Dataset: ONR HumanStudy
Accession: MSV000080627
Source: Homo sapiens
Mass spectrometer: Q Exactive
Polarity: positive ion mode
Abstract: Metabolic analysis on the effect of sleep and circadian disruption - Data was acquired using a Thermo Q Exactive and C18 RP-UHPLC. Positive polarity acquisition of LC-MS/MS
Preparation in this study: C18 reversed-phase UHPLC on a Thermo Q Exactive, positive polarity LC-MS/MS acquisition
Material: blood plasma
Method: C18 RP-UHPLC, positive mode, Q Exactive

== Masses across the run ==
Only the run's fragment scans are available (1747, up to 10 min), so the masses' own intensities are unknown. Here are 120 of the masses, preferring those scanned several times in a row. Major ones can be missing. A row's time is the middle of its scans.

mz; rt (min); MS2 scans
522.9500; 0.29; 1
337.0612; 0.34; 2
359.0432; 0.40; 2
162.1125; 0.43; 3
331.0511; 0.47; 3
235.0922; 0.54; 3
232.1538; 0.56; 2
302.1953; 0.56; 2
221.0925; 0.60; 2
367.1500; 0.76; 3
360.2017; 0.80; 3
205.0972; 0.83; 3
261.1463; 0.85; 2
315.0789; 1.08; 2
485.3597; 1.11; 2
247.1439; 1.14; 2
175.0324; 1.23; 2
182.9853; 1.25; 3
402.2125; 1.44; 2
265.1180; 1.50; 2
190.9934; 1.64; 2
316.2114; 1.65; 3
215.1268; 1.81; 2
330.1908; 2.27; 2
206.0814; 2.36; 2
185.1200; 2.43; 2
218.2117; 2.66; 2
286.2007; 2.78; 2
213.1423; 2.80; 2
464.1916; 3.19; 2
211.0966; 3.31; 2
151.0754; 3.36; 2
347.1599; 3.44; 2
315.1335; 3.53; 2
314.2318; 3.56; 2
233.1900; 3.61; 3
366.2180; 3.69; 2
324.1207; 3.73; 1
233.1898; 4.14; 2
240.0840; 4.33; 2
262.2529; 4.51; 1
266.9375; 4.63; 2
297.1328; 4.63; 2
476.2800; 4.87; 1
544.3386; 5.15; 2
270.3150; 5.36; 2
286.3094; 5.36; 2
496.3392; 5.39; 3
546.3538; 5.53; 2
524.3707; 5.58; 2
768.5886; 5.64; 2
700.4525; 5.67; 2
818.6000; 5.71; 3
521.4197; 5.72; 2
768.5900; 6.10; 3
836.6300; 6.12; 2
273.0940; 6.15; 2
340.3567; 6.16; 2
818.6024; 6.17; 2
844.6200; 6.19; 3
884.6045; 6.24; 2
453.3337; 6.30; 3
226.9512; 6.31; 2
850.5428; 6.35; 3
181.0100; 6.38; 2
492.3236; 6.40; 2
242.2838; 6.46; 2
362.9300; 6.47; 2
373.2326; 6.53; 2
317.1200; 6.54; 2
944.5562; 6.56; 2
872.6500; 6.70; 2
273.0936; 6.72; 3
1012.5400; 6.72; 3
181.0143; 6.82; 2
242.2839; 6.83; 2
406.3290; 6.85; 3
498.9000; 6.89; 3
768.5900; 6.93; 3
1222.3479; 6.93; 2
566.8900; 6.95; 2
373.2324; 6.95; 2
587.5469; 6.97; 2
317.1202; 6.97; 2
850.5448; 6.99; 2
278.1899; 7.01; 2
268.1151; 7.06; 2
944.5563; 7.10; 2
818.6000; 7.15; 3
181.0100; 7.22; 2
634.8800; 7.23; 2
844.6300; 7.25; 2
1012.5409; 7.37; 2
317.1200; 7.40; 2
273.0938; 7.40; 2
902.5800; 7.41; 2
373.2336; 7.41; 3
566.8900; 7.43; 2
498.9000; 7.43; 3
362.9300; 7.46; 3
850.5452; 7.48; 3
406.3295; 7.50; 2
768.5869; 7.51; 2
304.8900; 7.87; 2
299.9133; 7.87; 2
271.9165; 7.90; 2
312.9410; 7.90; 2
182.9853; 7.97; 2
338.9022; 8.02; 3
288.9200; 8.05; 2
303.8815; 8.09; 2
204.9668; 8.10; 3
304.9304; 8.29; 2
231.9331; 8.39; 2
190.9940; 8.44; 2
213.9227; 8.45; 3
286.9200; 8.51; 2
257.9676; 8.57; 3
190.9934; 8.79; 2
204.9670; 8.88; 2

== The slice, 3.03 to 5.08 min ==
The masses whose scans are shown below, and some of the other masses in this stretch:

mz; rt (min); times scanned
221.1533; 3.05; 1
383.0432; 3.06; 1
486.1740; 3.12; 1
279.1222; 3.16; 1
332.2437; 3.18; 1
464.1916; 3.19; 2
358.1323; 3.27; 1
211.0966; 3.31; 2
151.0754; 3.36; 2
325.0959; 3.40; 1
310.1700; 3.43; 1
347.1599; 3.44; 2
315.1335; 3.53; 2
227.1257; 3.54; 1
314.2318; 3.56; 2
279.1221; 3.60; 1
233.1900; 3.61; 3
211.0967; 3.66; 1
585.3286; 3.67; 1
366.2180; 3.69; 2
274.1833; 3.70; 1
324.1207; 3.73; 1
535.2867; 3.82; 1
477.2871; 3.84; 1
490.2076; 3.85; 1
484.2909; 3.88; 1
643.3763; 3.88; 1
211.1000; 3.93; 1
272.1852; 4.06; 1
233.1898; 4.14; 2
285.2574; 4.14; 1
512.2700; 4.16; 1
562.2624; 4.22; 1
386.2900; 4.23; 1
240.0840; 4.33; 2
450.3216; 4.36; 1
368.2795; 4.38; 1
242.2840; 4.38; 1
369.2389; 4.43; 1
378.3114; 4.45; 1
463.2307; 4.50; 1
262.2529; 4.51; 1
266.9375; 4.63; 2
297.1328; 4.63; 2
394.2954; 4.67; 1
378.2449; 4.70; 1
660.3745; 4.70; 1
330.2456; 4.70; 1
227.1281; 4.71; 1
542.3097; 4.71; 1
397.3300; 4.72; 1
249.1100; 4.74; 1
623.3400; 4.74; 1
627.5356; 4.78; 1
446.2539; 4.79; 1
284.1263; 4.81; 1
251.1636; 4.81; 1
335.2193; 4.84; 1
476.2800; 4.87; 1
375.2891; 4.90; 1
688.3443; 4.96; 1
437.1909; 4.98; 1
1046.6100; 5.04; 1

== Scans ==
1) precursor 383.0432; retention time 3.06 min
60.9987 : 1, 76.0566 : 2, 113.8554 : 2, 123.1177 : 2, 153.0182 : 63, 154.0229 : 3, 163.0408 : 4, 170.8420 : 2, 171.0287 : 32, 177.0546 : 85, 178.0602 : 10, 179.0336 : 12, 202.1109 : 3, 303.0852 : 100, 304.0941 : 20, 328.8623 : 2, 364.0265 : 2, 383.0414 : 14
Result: Ion C16H15O9S+, likely [M+H]+ of C16H14O9S; structure open.
Ranked candidates for C16H14O9S [M+H]+: hesperetin 3'-O-sulfate, COc1ccc(C2CC(=O)c3c(O)cc(O)cc3O2)cc1OS(=O)(=O)O, p=8%; Hesperetin 5-sulfate, COc1ccc(C2CC(=O)c3c(cc(O)cc3OS(=O)(=O)O)O2)cc1O, p=3%; COc1ccc(C=CC(=O)c2c(O)cc(O)cc2O)cc1OS(=O)(=O)O, p=3%; not listed, p=86%
Annotated peaks: m/z 153.0182 C7H5O4+; m/z 171.0287 C7H7O5+; m/z 177.0546 C10H9O3+; m/z 179.0336 C9H7O4+; m/z 303.0852 C16H15O6+ (SO3 lost); m/z 383.0414 precursor

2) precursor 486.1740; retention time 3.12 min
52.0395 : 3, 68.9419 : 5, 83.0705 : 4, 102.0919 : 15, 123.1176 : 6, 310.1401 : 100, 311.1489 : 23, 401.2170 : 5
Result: Ion C23H29NNaO9+, likely [M+Na]+ of C23H29NO9; structure open. Another ion of the same compound would help confirm this.
Annotated peaks: m/z 102.0919 C5H12NO+; m/z 123.1176 C9H15+; m/z 310.1401 C17H21NNaO3+; m/z 311.1489 C16H23O6+

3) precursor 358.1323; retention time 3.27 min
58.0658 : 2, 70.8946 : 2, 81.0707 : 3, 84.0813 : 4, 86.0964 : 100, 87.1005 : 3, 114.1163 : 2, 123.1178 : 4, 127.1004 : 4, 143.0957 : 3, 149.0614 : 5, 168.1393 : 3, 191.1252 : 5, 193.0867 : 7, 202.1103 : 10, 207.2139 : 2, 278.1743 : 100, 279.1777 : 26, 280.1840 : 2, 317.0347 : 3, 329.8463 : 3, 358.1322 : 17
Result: Ion C16H24NO6S+, likely [M+H]+ of C16H23NO6S; structure open.
Ranked candidates for C16H23NO6S [M+H]+: Desmethyltetrahydropiperine sulfate, O=C(CCCCc1ccc(O)c(OS(=O)(=O)O)c1)N1CCCCC1, p=50%; O=C(CCCCc1ccc(OS(=O)(=O)O)c(O)c1)N1CCCCC1 (in silico), p=3%; not listed, p=47%
Annotated peaks: m/z 86.0964 C5H12N+; m/z 193.0867 C11H13O3+; m/z 278.1743 C16H24NO3+ (SO3 lost); m/z 358.1322 precursor

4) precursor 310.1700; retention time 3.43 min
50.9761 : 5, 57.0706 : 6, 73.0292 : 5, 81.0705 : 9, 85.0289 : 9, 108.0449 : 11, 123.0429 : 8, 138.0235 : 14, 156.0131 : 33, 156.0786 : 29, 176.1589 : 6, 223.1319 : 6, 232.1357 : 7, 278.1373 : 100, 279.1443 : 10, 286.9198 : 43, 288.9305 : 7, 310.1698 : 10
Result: Small ions: 108.0449 C6H6NO+, 85.0289 C4H5O2+, 81.0705 C6H9+, 57.0706 C4H9+.

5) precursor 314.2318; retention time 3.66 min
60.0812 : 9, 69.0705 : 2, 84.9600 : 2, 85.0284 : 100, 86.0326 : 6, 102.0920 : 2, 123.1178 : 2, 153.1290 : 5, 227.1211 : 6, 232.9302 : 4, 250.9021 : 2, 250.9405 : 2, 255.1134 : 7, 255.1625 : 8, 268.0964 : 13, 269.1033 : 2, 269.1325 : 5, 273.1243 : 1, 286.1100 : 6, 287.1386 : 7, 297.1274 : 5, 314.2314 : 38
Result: The ion is C17H32NO4+. Likely class: Fatty Acyls.
Annotated peaks: m/z 60.0812 C3H10N+; m/z 85.0284 C4H5O2+; m/z 314.2314 precursor

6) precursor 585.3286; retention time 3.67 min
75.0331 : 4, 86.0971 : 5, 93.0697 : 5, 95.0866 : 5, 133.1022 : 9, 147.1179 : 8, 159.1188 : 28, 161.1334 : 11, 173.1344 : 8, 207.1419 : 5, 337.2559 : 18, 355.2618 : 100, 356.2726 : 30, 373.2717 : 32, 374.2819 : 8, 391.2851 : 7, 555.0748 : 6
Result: The ion is C30H49O11+. Likely class: Steroids and steroid derivatives.
Ranked candidates for C30H48O11 [M+H]+: hyocholate 6-O-(beta-glucuronate), CC(CCC(=O)O)C1CCC2C3C(O)C(OC4OC(C(=O)O)C(O)C(O)C4O)C4CC(O)CCC4(C)C3CCC12C, p=8%; CC(CCC(=O)O)C1CCC2C3C(OC4OC(C(=O)O)C(O)C(O)C4O)C(O)C4CC(O)CCC4(C)C3CCC12C, p=6%; not listed, p=86%
Annotated peaks: m/z 93.0697 C7H9+; m/z 95.0866 C7H11+; m/z 133.1022 C10H13+; m/z 147.1179 C11H15+; m/z 161.1334 C12H17+; m/z 337.2559 C17H37O6+; m/z 355.2618 C24H35O2+; m/z 356.2726 C24H36O2+•; m/z 373.2717 C24H37O3+; m/z 391.2851 C24H39O4+

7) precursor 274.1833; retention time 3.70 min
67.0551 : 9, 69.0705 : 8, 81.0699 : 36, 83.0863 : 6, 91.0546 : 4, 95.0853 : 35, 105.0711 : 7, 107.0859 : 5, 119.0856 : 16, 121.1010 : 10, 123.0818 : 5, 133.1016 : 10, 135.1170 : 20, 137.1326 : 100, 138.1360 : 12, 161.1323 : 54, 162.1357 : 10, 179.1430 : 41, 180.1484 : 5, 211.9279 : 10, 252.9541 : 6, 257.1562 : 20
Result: The ion is C14H28NO2S+.
Annotated peaks: m/z 67.0551 C5H7+; m/z 69.0705 C5H9+; m/z 81.0699 C6H9+; m/z 83.0863 C6H11+; m/z 91.0546 C7H7+; m/z 95.0853 C7H11+; m/z 107.0859 C8H11+; m/z 119.0856 C9H11+; m/z 121.1010 C9H13+; m/z 133.1016 C10H13+; m/z 135.1170 C10H15+; m/z 137.1326 C10H17+; m/z 161.1323 C12H17+; m/z 179.1430 C12H19O+; m/z 257.1562 C14H25O2S+ (NH3 lost)

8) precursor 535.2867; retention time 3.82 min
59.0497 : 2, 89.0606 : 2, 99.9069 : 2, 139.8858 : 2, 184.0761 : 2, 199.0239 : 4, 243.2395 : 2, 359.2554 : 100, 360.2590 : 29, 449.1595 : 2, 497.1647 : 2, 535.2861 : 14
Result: Ion C27H44NaO9+, likely [M+Na]+ of C27H44O9; structure open.
Ranked candidates for C27H44O9 [M+Na]+: Pregnanetriol 3a-O-b-glucuronide, CC(O)C1(O)CCC2C3CCC4CC(OC5OC(C(=O)O)C(O)C(O)C5O)CCC4(C)C3CCC21C, p=9%; CC(O)C1CCC2C3CC(O)C4CC(OC5OC(C(=O)O)C(O)C(O)C5O)CCC4(C)C3CCC12C, p=4%; not listed, p=87%
Annotated peaks: m/z 359.2554 C21H36NaO3+; m/z 535.2861 precursor

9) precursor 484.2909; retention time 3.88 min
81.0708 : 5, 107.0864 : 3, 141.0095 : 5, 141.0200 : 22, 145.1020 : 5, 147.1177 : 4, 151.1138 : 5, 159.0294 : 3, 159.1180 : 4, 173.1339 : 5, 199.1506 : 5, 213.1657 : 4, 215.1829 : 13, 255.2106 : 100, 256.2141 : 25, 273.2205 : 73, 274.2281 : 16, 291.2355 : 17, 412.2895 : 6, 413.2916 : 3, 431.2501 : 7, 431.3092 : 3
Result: The ion is C25H42NO8+. Likely class: Steroids and steroid derivatives.
Annotated peaks: m/z 81.0708 C6H9+; m/z 145.1020 C11H13+; m/z 147.1177 C11H15+; m/z 255.2106 C19H27+; m/z 273.2205 C19H29O+; m/z 274.2281 C19H30O+•

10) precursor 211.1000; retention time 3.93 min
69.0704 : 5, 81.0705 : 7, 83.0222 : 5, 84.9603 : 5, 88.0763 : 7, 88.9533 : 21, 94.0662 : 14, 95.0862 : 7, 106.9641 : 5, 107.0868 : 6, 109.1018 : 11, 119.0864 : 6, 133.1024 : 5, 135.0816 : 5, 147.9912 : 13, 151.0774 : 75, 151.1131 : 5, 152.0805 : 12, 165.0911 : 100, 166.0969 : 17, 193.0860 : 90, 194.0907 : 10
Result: Small ions: 119.0864 C9H11+, 109.1018 C8H13+, 95.0862 C7H11+, 94.0662 C6H8N+, 81.0705 C6H9+, 69.0704 C5H9+.

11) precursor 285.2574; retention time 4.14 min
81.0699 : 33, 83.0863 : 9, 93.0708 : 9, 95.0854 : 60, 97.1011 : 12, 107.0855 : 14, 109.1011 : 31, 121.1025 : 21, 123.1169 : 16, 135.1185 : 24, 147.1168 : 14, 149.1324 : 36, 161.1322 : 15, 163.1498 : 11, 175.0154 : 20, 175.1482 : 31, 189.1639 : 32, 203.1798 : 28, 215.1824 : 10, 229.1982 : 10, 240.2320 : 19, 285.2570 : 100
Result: The ion is C21H33+. Likely class: Steroids and steroid derivatives.
Ranked candidates: pregnanediol, CC(O)C1CCC2C3CCC4CC(O)CCC4(C)C3CCC12C as [M+H-2H2O]+, p=45%; 5alpha-pregnene-3beta-ol, C=CC1CCC2C3CCC4CC(O)CCC4(C)C3CCC12C as [M+H-H2O]+, p=4%; not listed, p=51%
Annotated peaks: m/z 81.0699 C6H9+; m/z 83.0863 C6H11+; m/z 93.0708 C7H9+; m/z 95.0854 C7H11+; m/z 97.1011 C7H13+; m/z 107.0855 C8H11+; m/z 109.1011 C8H13+; m/z 123.1169 C9H15+; m/z 147.1168 C11H15+; m/z 149.1324 C11H17+; m/z 161.1322 C12H17+; m/z 175.1482 C13H19+; m/z 189.1639 C14H21+ (C7H12 lost); m/z 203.1798 C15H23+ (C6H10 lost); m/z 285.2570 precursor

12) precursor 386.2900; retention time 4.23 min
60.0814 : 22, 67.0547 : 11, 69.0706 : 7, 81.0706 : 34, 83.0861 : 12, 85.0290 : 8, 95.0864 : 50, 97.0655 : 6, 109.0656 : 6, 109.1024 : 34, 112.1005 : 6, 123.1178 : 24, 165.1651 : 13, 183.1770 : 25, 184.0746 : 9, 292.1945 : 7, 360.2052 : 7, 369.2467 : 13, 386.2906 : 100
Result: The ion is C21H40NO5+.
Annotated peaks: m/z 60.0814 C3H10N+; m/z 67.0547 C5H7+; m/z 69.0706 C5H9+; m/z 81.0706 C6H9+; m/z 83.0861 C6H11+; m/z 85.0290 C4H5O2+; m/z 95.0864 C7H11+; m/z 97.0655 C6H9O+; m/z 109.0656 C7H9O+; m/z 123.1178 C9H15+; m/z 386.2906 precursor

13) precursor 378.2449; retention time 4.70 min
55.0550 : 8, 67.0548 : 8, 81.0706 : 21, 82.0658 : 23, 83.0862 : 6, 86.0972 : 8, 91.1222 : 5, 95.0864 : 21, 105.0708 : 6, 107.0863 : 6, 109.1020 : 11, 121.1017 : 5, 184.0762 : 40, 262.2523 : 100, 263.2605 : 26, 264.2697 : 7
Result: Ranked ion formulas (unconfirmed): C22H36NO2S+ 0.70. If right, neutral C22H35NO2S, [M+H]+. Assuming C22H36NO2S+: peaks explained: 264.2697 C18H34N+, 262.2523 C18H32N+, 184.0762 C12H10NO+, 121.1017 C9H13+, 109.1020 C8H13+, 107.0863 C8H11+, 105.0708 C8H9+, 95.0864 C7H11+, 86.0972 C5H12N+, 83.0862 C6H11+, 82.0658 C5H8N+, 81.0706 C6H9+, 67.0548 C5H7+, 55.0550 C4H7+.

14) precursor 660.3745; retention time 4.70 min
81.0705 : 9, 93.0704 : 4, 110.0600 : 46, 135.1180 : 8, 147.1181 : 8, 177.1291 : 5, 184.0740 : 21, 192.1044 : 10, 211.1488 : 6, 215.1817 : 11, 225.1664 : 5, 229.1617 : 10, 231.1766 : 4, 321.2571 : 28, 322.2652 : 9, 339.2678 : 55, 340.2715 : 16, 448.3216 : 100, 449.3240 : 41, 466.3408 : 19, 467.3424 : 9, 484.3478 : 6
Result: Tentative composition C36H54NO10+. Likely class: Steroids and steroid derivatives.
Annotated peaks: m/z 81.0705 C6H9+; m/z 110.0600 C6H8NO+; m/z 211.1488 C16H19+; m/z 321.2571 C24H33+; m/z 339.2678 C24H35O+; m/z 448.3216 C30H42NO2+; m/z 466.3408 C31H46O3+•

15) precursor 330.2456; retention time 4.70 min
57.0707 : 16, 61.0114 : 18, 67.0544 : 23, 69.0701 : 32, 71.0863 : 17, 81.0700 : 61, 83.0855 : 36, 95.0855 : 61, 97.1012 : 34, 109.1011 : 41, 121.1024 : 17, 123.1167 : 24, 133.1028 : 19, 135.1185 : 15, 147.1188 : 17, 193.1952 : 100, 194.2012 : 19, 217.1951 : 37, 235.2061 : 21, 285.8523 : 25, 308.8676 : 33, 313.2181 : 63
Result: Ranked ion formulas (unconfirmed): C18H36NO2S+ 0.30. Neutral losses: NH3 to 313.2181. Small ions: 123.1167 C9H15+, 109.1011 C8H13+, 97.1012 C7H13+, 95.0855 C7H11+, 83.0855 C6H11+, 81.0700 C6H9+, 71.0863 C5H11+, 69.0701 C5H9+, 67.0544 C5H7+, 57.0707 C4H9+.

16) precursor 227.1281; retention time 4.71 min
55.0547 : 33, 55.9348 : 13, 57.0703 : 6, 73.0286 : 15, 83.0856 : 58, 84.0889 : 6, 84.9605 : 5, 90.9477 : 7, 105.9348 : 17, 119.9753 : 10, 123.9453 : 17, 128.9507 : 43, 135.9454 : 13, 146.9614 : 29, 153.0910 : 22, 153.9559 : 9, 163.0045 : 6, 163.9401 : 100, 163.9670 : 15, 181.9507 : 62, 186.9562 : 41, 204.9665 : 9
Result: The ion is C12H19O4+. Some main peaks are unassigned, so the spectrum may be mixed.

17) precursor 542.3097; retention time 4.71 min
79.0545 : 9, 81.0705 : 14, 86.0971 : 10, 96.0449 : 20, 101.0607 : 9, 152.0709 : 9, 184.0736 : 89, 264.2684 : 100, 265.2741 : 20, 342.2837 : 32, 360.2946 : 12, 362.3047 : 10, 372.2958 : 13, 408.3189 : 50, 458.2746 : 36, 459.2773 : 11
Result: Tentative composition C24H49NO10P+. A better scan would help confirm this.
Annotated peaks: m/z 79.0545 C6H7+; m/z 81.0705 C6H9+; m/z 86.0971 C5H12N+; m/z 96.0449 C5H6NO+; m/z 101.0607 C5H9O2+; m/z 152.0709 C8H10NO2+; m/z 184.0736 C5H15NO4P+; m/z 264.2684 C18H34N+; m/z 362.3047 C23H40NO2+

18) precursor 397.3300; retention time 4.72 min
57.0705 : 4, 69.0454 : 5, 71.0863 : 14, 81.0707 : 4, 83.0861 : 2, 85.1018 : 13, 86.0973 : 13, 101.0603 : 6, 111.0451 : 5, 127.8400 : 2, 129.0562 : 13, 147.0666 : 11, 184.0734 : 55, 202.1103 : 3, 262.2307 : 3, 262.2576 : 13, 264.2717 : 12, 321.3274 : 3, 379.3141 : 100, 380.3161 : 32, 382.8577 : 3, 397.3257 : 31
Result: Small ions: 101.0603 C5H9O2+, 86.0973 C5H12N+, 85.1018 C6H13+, 71.0863 C5H11+.

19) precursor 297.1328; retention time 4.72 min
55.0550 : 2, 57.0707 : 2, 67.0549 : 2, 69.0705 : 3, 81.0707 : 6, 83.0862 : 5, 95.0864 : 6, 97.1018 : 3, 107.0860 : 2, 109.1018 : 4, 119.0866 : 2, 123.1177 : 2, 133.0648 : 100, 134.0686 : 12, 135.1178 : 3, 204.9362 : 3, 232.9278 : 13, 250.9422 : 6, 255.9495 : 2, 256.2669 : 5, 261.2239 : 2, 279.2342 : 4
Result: Tentative composition C15H21O6+.
Annotated peaks: m/z 81.0707 C6H9+; m/z 83.0862 C6H11+; m/z 95.0864 C7H11+; m/z 109.1018 C8H13+; m/z 133.0648 C9H9O+

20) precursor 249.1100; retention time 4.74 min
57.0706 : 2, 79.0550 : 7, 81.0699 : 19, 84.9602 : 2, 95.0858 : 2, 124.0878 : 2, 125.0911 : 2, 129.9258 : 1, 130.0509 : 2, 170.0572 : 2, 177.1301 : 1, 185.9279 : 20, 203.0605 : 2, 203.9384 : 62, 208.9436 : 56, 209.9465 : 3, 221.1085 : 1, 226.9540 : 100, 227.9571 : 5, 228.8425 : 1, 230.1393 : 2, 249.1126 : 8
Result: Tentative composition C12H18NaO4+. Another ion of the same compound would help confirm this. Some main peaks are unassigned, so the spectrum may be mixed.

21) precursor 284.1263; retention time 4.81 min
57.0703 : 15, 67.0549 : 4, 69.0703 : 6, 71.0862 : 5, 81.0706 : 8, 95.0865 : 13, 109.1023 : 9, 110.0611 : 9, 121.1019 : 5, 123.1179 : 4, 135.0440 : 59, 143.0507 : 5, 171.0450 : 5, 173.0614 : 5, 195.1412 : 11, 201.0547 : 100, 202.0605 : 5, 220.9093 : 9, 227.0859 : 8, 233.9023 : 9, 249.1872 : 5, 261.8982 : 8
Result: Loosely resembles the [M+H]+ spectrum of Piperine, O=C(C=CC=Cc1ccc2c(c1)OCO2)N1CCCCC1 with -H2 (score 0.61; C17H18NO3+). Ranked ion formulas (unconfirmed): C17H18NO3+ 0.24. Small ions: 121.1019 C9H13+, 110.0611 C6H8NO+, 109.1023 C8H13+, 95.0865 C7H11+, 81.0706 C6H9+, 71.0862 C5H11+, 69.0703 C5H9+, 57.0703 C4H9+.

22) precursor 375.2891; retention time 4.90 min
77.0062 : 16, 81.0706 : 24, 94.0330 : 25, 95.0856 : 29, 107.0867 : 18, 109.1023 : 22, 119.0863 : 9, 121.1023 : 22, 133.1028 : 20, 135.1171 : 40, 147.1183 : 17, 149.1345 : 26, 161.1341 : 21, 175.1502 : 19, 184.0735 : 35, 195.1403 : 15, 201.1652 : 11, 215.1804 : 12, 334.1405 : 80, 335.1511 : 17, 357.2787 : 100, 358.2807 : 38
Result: Neutral losses: H2O to 357.2787. Small ions: 135.1171 C10H15+, 119.0863 C9H11+, 109.1023 C8H13+, 95.0856 C7H11+, 81.0706 C6H9+.

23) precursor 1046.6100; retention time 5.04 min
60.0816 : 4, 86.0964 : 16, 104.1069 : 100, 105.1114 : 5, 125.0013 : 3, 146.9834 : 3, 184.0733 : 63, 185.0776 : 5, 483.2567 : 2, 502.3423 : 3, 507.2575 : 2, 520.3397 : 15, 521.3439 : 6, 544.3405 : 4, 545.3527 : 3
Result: Small ions: 104.1069 C5H14NO+, 86.0964 C5H12N+. Possible markers: 104.1069 (choline).

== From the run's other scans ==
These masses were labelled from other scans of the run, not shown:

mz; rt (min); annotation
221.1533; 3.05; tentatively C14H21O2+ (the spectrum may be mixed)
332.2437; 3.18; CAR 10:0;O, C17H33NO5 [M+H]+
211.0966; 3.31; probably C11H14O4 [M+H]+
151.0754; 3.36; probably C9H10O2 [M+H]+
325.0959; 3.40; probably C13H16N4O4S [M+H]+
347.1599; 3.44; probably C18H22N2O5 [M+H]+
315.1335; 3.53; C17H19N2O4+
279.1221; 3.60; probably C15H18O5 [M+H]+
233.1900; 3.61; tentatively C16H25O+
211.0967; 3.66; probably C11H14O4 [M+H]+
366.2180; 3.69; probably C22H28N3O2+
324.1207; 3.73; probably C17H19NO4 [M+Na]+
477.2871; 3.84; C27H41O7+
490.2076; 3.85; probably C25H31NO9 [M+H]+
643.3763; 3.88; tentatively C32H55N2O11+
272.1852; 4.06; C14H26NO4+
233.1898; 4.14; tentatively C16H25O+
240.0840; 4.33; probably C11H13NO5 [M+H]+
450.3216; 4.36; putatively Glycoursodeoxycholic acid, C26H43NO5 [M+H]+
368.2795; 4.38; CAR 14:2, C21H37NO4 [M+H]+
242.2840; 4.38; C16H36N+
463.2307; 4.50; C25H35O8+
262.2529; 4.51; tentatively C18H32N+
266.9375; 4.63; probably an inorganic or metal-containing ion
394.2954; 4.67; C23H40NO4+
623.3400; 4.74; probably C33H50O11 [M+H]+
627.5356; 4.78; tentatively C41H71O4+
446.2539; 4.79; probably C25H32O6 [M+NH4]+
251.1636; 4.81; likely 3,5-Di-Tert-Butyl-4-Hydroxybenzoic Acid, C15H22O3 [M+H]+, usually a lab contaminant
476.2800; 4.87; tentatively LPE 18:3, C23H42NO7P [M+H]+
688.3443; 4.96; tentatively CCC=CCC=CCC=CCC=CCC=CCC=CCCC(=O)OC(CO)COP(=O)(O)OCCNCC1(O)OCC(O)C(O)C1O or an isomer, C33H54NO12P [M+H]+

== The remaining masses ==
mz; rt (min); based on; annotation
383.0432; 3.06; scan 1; probably C16H14O9S [M+H]+
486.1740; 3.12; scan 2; probably C23H29NO9 [M+Na]+
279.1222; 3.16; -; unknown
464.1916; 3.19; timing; probably [M+H]+ of the molecule that gives 486.1740 (C23H29NO9)
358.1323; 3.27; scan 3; probably C16H23NO6S [M+H]+
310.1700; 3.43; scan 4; unknown
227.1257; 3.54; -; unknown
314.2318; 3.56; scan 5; C17H32NO4+
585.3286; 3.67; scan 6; C30H49O11+
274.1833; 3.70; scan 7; C14H28NO2S+
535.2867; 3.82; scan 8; probably C27H44O9 [M+Na]+
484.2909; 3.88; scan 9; C25H42NO8+
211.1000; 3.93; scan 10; unknown
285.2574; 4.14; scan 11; C21H33+
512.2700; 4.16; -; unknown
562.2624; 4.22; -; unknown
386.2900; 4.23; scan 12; C21H40NO5+
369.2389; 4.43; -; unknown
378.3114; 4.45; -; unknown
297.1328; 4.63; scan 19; tentatively C15H21O6+
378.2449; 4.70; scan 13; unknown
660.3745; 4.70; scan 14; tentatively C36H54NO10+
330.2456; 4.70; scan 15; unknown
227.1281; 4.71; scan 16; probably C12H19O4+ (the spectrum may be mixed)
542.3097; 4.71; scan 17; tentatively C24H49NO10P+
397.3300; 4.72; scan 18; unknown
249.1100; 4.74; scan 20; tentatively C12H18NaO4+ (the spectrum may be mixed)
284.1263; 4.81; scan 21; unknown
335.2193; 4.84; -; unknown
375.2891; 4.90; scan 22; unknown
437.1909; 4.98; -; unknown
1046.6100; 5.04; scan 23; unknown

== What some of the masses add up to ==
- At 3.12 min, 2 masses probably come from one molecule, C23H29NO9: 486.1740 [M+Na]+ and 464.1916 [M+H]+.